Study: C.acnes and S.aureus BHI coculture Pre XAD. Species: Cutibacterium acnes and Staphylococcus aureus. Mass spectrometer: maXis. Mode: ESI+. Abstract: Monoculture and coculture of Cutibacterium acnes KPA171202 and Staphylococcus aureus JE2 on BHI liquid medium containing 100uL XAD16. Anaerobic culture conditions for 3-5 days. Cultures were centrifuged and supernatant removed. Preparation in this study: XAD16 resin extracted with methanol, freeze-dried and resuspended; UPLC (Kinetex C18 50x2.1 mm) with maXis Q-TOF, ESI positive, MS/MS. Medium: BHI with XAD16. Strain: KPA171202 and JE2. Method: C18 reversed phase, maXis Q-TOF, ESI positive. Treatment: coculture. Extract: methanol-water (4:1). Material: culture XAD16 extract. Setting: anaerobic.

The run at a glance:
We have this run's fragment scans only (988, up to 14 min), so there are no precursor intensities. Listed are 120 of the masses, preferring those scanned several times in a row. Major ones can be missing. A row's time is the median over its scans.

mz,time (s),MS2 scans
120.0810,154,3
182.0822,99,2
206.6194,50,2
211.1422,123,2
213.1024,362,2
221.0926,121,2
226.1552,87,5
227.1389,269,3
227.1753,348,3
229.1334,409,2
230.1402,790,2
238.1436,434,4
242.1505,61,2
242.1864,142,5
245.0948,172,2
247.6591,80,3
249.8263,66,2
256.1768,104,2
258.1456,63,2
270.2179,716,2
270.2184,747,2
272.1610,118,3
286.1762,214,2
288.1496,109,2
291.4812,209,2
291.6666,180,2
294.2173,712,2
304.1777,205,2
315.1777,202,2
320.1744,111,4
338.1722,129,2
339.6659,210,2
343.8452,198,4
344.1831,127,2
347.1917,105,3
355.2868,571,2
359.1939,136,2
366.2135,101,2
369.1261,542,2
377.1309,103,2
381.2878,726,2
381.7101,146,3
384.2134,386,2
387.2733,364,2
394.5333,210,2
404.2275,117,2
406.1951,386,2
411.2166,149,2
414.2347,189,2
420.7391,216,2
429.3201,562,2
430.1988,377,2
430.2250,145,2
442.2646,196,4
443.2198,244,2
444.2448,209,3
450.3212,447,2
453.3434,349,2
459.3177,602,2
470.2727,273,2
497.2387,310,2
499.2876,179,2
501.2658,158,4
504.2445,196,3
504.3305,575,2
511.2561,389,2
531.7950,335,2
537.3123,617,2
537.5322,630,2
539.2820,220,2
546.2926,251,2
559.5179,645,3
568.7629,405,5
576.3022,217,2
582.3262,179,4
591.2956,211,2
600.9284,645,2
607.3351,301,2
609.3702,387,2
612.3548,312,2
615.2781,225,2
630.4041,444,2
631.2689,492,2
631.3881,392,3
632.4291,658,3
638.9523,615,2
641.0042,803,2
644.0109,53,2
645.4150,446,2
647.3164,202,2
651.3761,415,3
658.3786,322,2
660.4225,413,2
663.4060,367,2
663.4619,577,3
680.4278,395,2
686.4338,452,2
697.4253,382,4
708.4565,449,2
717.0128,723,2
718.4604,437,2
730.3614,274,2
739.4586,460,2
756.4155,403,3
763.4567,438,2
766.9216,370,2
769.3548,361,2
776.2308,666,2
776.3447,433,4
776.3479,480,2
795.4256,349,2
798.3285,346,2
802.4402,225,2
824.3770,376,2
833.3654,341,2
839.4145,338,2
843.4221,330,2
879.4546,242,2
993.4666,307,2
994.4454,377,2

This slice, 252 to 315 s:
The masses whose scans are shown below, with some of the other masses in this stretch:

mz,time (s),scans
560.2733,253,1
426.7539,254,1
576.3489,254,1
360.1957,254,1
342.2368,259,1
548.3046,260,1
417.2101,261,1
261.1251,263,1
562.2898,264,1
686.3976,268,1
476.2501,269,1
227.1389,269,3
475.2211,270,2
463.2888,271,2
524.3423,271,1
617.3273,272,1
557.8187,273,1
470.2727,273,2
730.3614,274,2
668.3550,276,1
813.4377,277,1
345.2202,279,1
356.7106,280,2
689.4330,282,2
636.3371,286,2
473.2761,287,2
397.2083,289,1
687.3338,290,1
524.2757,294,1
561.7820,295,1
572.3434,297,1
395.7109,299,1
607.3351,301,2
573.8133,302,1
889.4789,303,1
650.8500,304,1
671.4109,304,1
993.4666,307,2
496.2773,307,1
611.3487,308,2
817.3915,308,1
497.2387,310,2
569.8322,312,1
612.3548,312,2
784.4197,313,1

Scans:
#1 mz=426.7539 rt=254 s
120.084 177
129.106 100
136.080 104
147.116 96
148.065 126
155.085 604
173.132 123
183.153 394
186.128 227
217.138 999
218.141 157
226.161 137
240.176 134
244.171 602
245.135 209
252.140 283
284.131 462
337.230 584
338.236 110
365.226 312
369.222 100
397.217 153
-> By mass alone: 173.132 C13H17+, 155.085 C12H11+, 147.116 C11H15+. Formula: undetermined. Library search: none.

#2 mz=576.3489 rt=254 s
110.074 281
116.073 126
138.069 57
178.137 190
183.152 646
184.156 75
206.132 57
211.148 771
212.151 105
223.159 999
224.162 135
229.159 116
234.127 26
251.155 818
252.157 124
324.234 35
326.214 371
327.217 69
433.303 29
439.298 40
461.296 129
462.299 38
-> C28H46N7O6+; most likely C28H45N7O6 as [M+H]+. No structure assigned.

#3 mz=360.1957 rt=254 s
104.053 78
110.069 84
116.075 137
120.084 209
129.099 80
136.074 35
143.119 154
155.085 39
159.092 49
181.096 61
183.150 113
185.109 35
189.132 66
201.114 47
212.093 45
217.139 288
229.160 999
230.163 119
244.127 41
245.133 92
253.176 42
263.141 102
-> C16H30N3O4S+; most likely C16H29N3O4S as [M+H]+. No structure assigned. This scan alone may not settle the call.
Chance of each structure for C16H29N3O4S [M+H]+:
- Met-Pro-Ile, CCC(C)C(NC(=O)C1CCCN1C(=O)C(N)CCSC)C(=O)O, p=21%
- Met-Pro-Leu, CSCCC(N)C(=O)N1CCCC1C(=O)NC(CC(C)C)C(=O)O, p=17%
- other, p=62%
Peaks:
- 263.141 C11H23N2O3S+ (C5H7NO lost)
- 212.093 C10H14NO4+
- 183.150 C10H19N2O+
- 159.092 C10H11N2+
- 120.084 C5H14NS+
- 104.053 C4H10NS+

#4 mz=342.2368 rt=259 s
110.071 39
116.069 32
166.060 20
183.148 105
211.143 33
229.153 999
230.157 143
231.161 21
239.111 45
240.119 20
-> [M+H]+ of C17H31N3O4; probably diprotin A, CCC(C)C(N)C(=O)N1CCCC1C(=O)NC(C(=O)O)C(C)CC or a near isomer. Likely class: Carboxylic acids and derivatives.
Chance of each structure for C17H31N3O4 [M+H]+:
- diprotin A, CCC(C)C(N)C(=O)N1CCCC1C(=O)NC(C(=O)O)C(C)CC, p=14%
- Leu-Pro-Ile, CCC(C)C(NC(=O)C1CCCN1C(=O)C(N)CC(C)C)C(=O)O, p=3%
- other, p=83%
Peaks:
- 229.153 C11H21N2O3+

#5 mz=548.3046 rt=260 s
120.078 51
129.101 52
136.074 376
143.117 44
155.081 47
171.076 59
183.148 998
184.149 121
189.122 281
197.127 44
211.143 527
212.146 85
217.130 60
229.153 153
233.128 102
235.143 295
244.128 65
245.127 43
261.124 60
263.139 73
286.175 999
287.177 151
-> C27H42N5O7+; most likely C27H41N5O7 as [M+H]+. No structure assigned. Likely class: Polypeptides.
Chance of each structure for C27H41N5O7 [M+H]+:
- CC(C)CC(NC(=O)C1CCCN1C(=O)C(NC(=O)C(N)Cc1ccc(O)cc1)C(C)C)C(=O)NCC(=O)O (in silico), p=8%
- CCC(C)C(NC(=O)C1CCCN1C(=O)C(NC(=O)C(N)Cc1ccc(O)cc1)C(C)C)C(=O)NCC(=O)O (in silico), p=4%
- other, p=88%
Peaks:
- 263.139 C14H19N2O3+
- 261.124 C14H17N2O3+
- 244.128 C10H18N3O4+
- 233.128 C13H17N2O2+
- 217.130 C8H17N4O3+
- 171.076 C7H11N2O3+
- 155.081 C7H11N2O2+

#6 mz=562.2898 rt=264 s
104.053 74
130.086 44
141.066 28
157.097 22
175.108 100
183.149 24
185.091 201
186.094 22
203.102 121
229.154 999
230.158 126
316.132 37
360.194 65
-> C24H44N5O8S+; most likely C24H43N5O8S as [M+H]+. No structure assigned.
Peaks:
- 360.194 C16H30N3O4S+
- 229.154 C11H21N2O3+
- 203.102 C8H15N2O4+
- 185.091 C8H13N2O3+
- 175.108 C7H15N2O3+
- 130.086 C6H12NO2+
- 104.053 C4H10NS+

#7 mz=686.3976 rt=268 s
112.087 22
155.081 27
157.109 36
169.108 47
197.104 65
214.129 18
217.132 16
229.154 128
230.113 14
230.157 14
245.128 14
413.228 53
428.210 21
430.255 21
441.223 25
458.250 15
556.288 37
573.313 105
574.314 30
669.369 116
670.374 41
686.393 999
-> Mass differences fit NH3 to 669.369. By mass alone: 169.108 C7H13N4O+, 155.081 C7H11N2O2+. Candidate ion formulas, none certain: C32H56N5O11+ 0.33. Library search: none.

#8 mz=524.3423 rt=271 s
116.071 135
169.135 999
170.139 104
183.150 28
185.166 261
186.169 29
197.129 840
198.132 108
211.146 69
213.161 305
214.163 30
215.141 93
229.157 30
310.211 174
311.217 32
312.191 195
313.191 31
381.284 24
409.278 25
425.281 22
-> C26H46N5O6+; most likely C26H45N5O6 as [M+H]+. No structure assigned. Likely class: Polypeptides.
Chance of each structure for C26H45N5O6 [M+H]+:
- CC(C)CC(NC(=O)C(N)C(C)C)C(=O)N1CCCC1C(=O)NC(C(=O)N1CCCC1C(=O)O)C(C)C, p=45%
- CCC(C)C(NC(=O)C(N)C(C)C)C(=O)N1CCCC1C(=O)NC(C(=O)N1CCCC1C(=O)O)C(C)C (in silico), p=5%
- other, p=50%
Peaks:
- 312.191 C15H26N3O4+
- 310.211 C16H28N3O3+
- 197.129 C10H17N2O2+
- 185.166 C10H21N2O+
- 116.071 C5H10NO2+

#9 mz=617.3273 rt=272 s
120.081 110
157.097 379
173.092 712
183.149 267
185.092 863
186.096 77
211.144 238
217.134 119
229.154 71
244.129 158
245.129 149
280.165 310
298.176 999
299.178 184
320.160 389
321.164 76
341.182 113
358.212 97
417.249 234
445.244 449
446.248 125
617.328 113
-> Ion formula C30H45N6O8+; adduct and structure open. Likely class: Polypeptides.
Peaks:
- 617.328 C30H45N6O8+ (precursor)
- 445.244 C23H33N4O5+
- 358.212 C20H28N3O3+
- 341.182 C15H25N4O5+
- 320.160 C16H22N3O4+
- 298.176 C14H24N3O4+
- 280.165 C14H22N3O3+
- 245.129 C14H17N2O2+
- 244.129 C10H18N3O4+
- 229.154 C11H21N2O3+
- 217.134 C13H17N2O+
- 211.144 C11H19N2O2+
- 185.092 C8H13N2O3+
- 183.149 C10H19N2O+
- 173.092 C7H13N2O3+
- 157.097 C7H13N2O2+
- 120.081 C8H10N+

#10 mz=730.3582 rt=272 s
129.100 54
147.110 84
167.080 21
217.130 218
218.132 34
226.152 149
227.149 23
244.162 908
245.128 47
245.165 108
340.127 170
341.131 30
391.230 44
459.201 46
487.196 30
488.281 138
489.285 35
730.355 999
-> C35H52N7O8S+; most likely C35H51N7O8S as [M+H]+. No structure assigned.

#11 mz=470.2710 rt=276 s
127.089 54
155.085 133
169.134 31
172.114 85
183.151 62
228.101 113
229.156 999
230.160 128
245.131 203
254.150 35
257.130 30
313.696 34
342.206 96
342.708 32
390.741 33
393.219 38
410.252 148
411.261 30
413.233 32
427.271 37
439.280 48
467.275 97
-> Mass differences fit C2H4O2 to 410.252. By mass alone: 155.085 C12H11+. Formula: undetermined. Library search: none.

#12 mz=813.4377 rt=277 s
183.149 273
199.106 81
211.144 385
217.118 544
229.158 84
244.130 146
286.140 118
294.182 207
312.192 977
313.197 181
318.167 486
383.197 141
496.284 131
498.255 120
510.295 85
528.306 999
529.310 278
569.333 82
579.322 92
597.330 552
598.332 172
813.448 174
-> C36H61N8O13+; most likely C36H60N8O13 as [M+H]+. No structure assigned.
Peaks:
- 528.306 C29H42N3O6+
- 510.295 C29H40N3O5+
- 294.182 C15H24N3O3+
- 229.158 C16H21O+
- 217.118 C9H17N2O4+
- 211.144 C11H19N2O2+
- 183.149 C10H19N2O+

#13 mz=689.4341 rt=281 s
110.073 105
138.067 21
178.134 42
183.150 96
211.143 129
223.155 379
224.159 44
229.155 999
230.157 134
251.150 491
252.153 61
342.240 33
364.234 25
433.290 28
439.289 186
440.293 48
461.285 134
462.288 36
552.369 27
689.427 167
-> [M+H]+ of C34H56N8O7; a weak lead is CC(C)CC(NC(=O)C1CCCN1C(=O)C(CC(C)C)NC(=O)C1CCCN1C(=O)C(CC(C)C)NC(=O)C(N)Cc1cnc[nH]1)C(=O)O or something close to it.
Chance of each structure for C34H56N8O7 [M+H]+:
- CC(C)CC(NC(=O)C1CCCN1C(=O)C(CC(C)C)NC(=O)C1CCCN1C(=O)C(CC(C)C)NC(=O)C(N)Cc1cnc[nH]1)C(=O)O, p=31%
- CC(C)CC(N)C(=O)NC(Cc1cnc[nH]1)C(=O)NC(CC(C)C)C(=O)N1CCCC1C(=O)NC(CC(C)C)C(=O)N1CCCC1C(=O)O, p=4%
- other, p=65%
Peaks:
- 689.427 C34H57N8O7+ (precursor)
- 229.155 C11H21N2O3+
- 211.143 C11H19N2O2+
- 183.150 C10H19N2O+
- 178.134 C10H16N3+

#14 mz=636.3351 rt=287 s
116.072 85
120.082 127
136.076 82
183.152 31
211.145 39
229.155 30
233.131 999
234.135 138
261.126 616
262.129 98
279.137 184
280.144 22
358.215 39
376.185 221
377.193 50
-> C34H46N5O7+; most likely C34H45N5O7 as [M+H]+. No structure assigned.

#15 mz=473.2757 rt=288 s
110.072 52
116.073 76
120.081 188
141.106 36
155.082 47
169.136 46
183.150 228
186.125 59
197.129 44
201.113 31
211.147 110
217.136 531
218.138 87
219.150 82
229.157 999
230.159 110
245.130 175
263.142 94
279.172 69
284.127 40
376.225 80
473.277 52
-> C25H37N4O5+; most likely C25H36N4O5 as [M+H]+. No structure assigned. Likely class: Polypeptides.
Chance of each structure for C25H36N4O5 [M+H]+:
- CCC(C)C(NC(=O)C1CCCN1C(=O)C(Cc1ccccc1)NC(=O)C1CCCN1)C(=O)O (in silico), p=11%
- CC(C)CC(NC(=O)C1CCCN1C(=O)C(Cc1ccccc1)NC(=O)C1CCCN1)C(=O)O (in silico), p=6%
- other, p=83%
Peaks:
- 473.277 C25H37N4O5+ (precursor)
- 263.142 C19H19O+
- 229.157 C14H19N3+•
- 219.150 C13H19N2O+
- 197.129 C10H17N2O2+
- 183.150 C10H19N2O+
- 155.082 C7H11N2O2+
- 120.081 C8H10N+
- 110.072 C5H8N3+

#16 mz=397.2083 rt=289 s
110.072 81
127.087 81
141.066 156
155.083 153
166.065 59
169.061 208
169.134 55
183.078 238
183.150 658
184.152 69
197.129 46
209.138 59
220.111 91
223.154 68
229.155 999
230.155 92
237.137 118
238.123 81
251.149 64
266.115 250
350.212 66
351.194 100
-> C18H29N4O6+; most likely C18H28N4O6 as [M+H]+. No structure assigned. Likely class: Polypeptides.
Chance of each structure for C18H28N4O6 [M+H]+:
- CCC(C)C(NC(=O)C1CCCN1C(=O)CNC(=O)C1CCC(=O)N1)C(=O)O (in silico), p=12%
- CC(C)CC(NC(=O)C1CCCN1C(=O)CNC(=O)C1CCC(=O)N1)C(=O)O (in silico), p=6%
- other, p=82%
Peaks:
- 238.123 C16H16NO+
- 237.137 C13H19NO3+•
- 230.155 C15H20NO+
- 229.155 C11H21N2O3+
- 220.111 C16H14N+
- 209.138 C9H21O5+
- 197.129 C10H17N2O2+
- 183.150 C10H19N2O+
- 183.078 C11H9N3+•
- 169.134 C9H17N2O+
- 169.061 C7H9N2O3+
- 166.065 C12H8N+
- 141.066 C6H9N2O2+
- 127.087 C6H11N2O+
- 110.072 C5H8N3+

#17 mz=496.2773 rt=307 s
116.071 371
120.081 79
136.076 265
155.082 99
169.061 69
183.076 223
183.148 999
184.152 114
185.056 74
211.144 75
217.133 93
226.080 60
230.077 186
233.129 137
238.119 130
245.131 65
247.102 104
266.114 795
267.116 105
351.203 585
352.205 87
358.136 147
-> C23H38N5O7+; most likely C23H37N5O7 as [M+H]+. No structure assigned. Likely class: Polypeptides.
Chance of each structure for C23H37N5O7 [M+H]+:
- CCC(C)C(NC(=O)C1CCCN1C(=O)CNC(=O)C1CCC(=O)N1)C(=O)NC(C(=O)O)C(C)C (in silico), p=8%
- CC(C)CC(NC(=O)C1CCCN1C(=O)CNC(=O)C1CCC(=O)N1)C(=O)NC(C(=O)O)C(C)C (in silico), p=5%
- other, p=87%
Peaks:
- 358.136 C13H20N5O7+
- 351.203 C17H27N4O4+
- 266.114 C12H16N3O4+
- 238.119 C11H16N3O3+
- 233.129 C13H17N2O2+
- 230.077 C8H12N3O5+
- 217.133 C13H17N2O+
- 211.144 C11H19N2O2+
- 185.056 C7H9N2O4+
- 183.148 C10H19N2O+
- 183.076 C8H11N2O3+
- 169.061 C7H9N2O3+
- 155.082 C7H11N2O2+
- 136.076 C8H10NO+
- 120.081 C8H10N+
- 116.071 C5H10NO2+

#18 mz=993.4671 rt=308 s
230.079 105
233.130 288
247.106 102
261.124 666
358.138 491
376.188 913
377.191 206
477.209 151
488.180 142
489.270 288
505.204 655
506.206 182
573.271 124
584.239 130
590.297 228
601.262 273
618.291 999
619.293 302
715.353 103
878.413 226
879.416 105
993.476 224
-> C47H65N10O14+; most likely C47H64N10O14 as [M+H]+. No structure assigned.
Peaks:
- 993.476 C47H65N10O14+ (precursor)
- 261.124 C14H17N2O3+
- 247.106 C9H11N8O+
- 233.130 C13H17N2O2+
- 230.079 C9H8N7O+

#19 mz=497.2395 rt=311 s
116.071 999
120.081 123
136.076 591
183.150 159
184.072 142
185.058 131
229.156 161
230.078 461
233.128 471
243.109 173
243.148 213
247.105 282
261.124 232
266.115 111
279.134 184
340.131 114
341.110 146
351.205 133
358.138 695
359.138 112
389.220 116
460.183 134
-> By mass alone: 136.076 C8H10NO+, 120.081 C8H10N+, 116.071 C5H10NO2+. Formula: undetermined. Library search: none.

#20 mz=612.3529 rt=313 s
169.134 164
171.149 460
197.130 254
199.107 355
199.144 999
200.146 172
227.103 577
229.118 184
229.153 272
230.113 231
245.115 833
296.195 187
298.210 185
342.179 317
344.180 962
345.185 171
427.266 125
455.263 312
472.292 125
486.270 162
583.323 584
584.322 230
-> Mass differences fit C2H4 to 584.322. By mass alone: 169.134 C9H17N2O+. Formula: undetermined. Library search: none.

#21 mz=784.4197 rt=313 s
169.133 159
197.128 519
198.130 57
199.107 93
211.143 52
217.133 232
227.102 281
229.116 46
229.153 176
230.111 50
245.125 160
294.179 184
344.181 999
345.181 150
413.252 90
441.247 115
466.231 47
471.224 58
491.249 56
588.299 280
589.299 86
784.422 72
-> C39H58N7O10+; most likely C39H57N7O10 as [M+H]+. No structure assigned. Likely class: Carboxylic acids and derivatives.
Chance of each structure for C39H57N7O10 [M+H]+:
- CC(C)C(NC(=O)C(CCC(=O)O)NC(=O)C1CCCN1C(=O)C(Cc1ccccc1)NC(=O)C1CCCN1C(=O)C(NC(=O)C1CCCN1)C(C)C)C(=O)O (in silico), p=7%
- CC(C)C(N)C(=O)N1CCCC1C(=O)N1CCCC1C(=O)NC(Cc1ccccc1)C(=O)N1CCCC1C(=O)NC(CCC(=O)O)C(=O)NC(C(=O)O)C(C)C (in silico), p=4%
- other, p=89%
Peaks:
- 784.422 C39H58N7O10+ (precursor)
- 588.299 C24H42N7O10+
- 491.249 C24H35N4O7+
- 466.231 C21H32N5O7+
- 344.181 C15H26N3O6+
- 245.125 C9H17N4O4+
- 227.102 C10H15N2O4+
- 217.133 C13H17N2O+
- 197.128 C10H17N2O2+
- 169.133 C9H17N2O+

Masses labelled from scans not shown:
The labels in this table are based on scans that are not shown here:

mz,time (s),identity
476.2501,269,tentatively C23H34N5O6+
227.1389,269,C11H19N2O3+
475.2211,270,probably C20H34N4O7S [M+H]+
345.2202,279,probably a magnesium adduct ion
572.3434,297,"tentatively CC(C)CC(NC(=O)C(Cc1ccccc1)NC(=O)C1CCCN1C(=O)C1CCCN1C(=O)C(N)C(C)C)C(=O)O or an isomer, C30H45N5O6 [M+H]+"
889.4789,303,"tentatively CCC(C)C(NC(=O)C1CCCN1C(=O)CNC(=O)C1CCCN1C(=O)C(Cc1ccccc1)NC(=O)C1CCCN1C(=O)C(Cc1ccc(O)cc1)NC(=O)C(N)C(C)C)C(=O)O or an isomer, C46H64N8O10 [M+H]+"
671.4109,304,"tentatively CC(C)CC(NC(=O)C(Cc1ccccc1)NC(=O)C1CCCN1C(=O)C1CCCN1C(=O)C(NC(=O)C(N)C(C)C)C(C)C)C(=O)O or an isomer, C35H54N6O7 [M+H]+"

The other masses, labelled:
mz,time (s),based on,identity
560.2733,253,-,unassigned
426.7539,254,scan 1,unassigned
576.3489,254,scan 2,probably C28H45N7O6 [M+H]+
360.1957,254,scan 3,probably C16H29N3O4S [M+H]+
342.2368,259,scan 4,"likely diprotin A or an isomer, C17H31N3O4 [M+H]+"
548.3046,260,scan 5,probably C27H41N5O7 [M+H]+
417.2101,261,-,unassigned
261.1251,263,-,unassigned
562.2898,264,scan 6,probably C24H43N5O8S [M+H]+
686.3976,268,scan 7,unassigned
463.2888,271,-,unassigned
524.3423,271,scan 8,probably C26H45N5O6 [M+H]+
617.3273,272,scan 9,C30H45N6O8+
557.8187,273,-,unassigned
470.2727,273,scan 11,unassigned
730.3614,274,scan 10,probably C35H51N7O8S [M+H]+
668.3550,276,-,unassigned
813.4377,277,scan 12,probably C36H60N8O13 [M+H]+
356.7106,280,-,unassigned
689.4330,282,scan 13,"tentatively CC(C)CC(NC(=O)C1CCCN1C(=O)C(CC(C)C)NC(=O)C1CCCN1C(=O)C(CC(C)C)NC(=O)C(N)Cc1cnc[nH]1)C(=O)O or an isomer, C34H56N8O7 [M+H]+"
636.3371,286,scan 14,probably C34H45N5O7 [M+H]+
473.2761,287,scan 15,probably C25H36N4O5 [M+H]+
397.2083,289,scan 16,probably C18H28N4O6 [M+H]+
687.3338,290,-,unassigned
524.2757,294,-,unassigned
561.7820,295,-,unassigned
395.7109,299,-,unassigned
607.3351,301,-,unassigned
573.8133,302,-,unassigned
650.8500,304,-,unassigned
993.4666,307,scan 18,probably C47H64N10O14 [M+H]+
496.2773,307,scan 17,probably C23H37N5O7 [M+H]+
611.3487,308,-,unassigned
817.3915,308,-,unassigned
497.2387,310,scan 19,unassigned
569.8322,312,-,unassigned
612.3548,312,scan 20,unassigned
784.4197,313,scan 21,probably C39H57N7O10 [M+H]+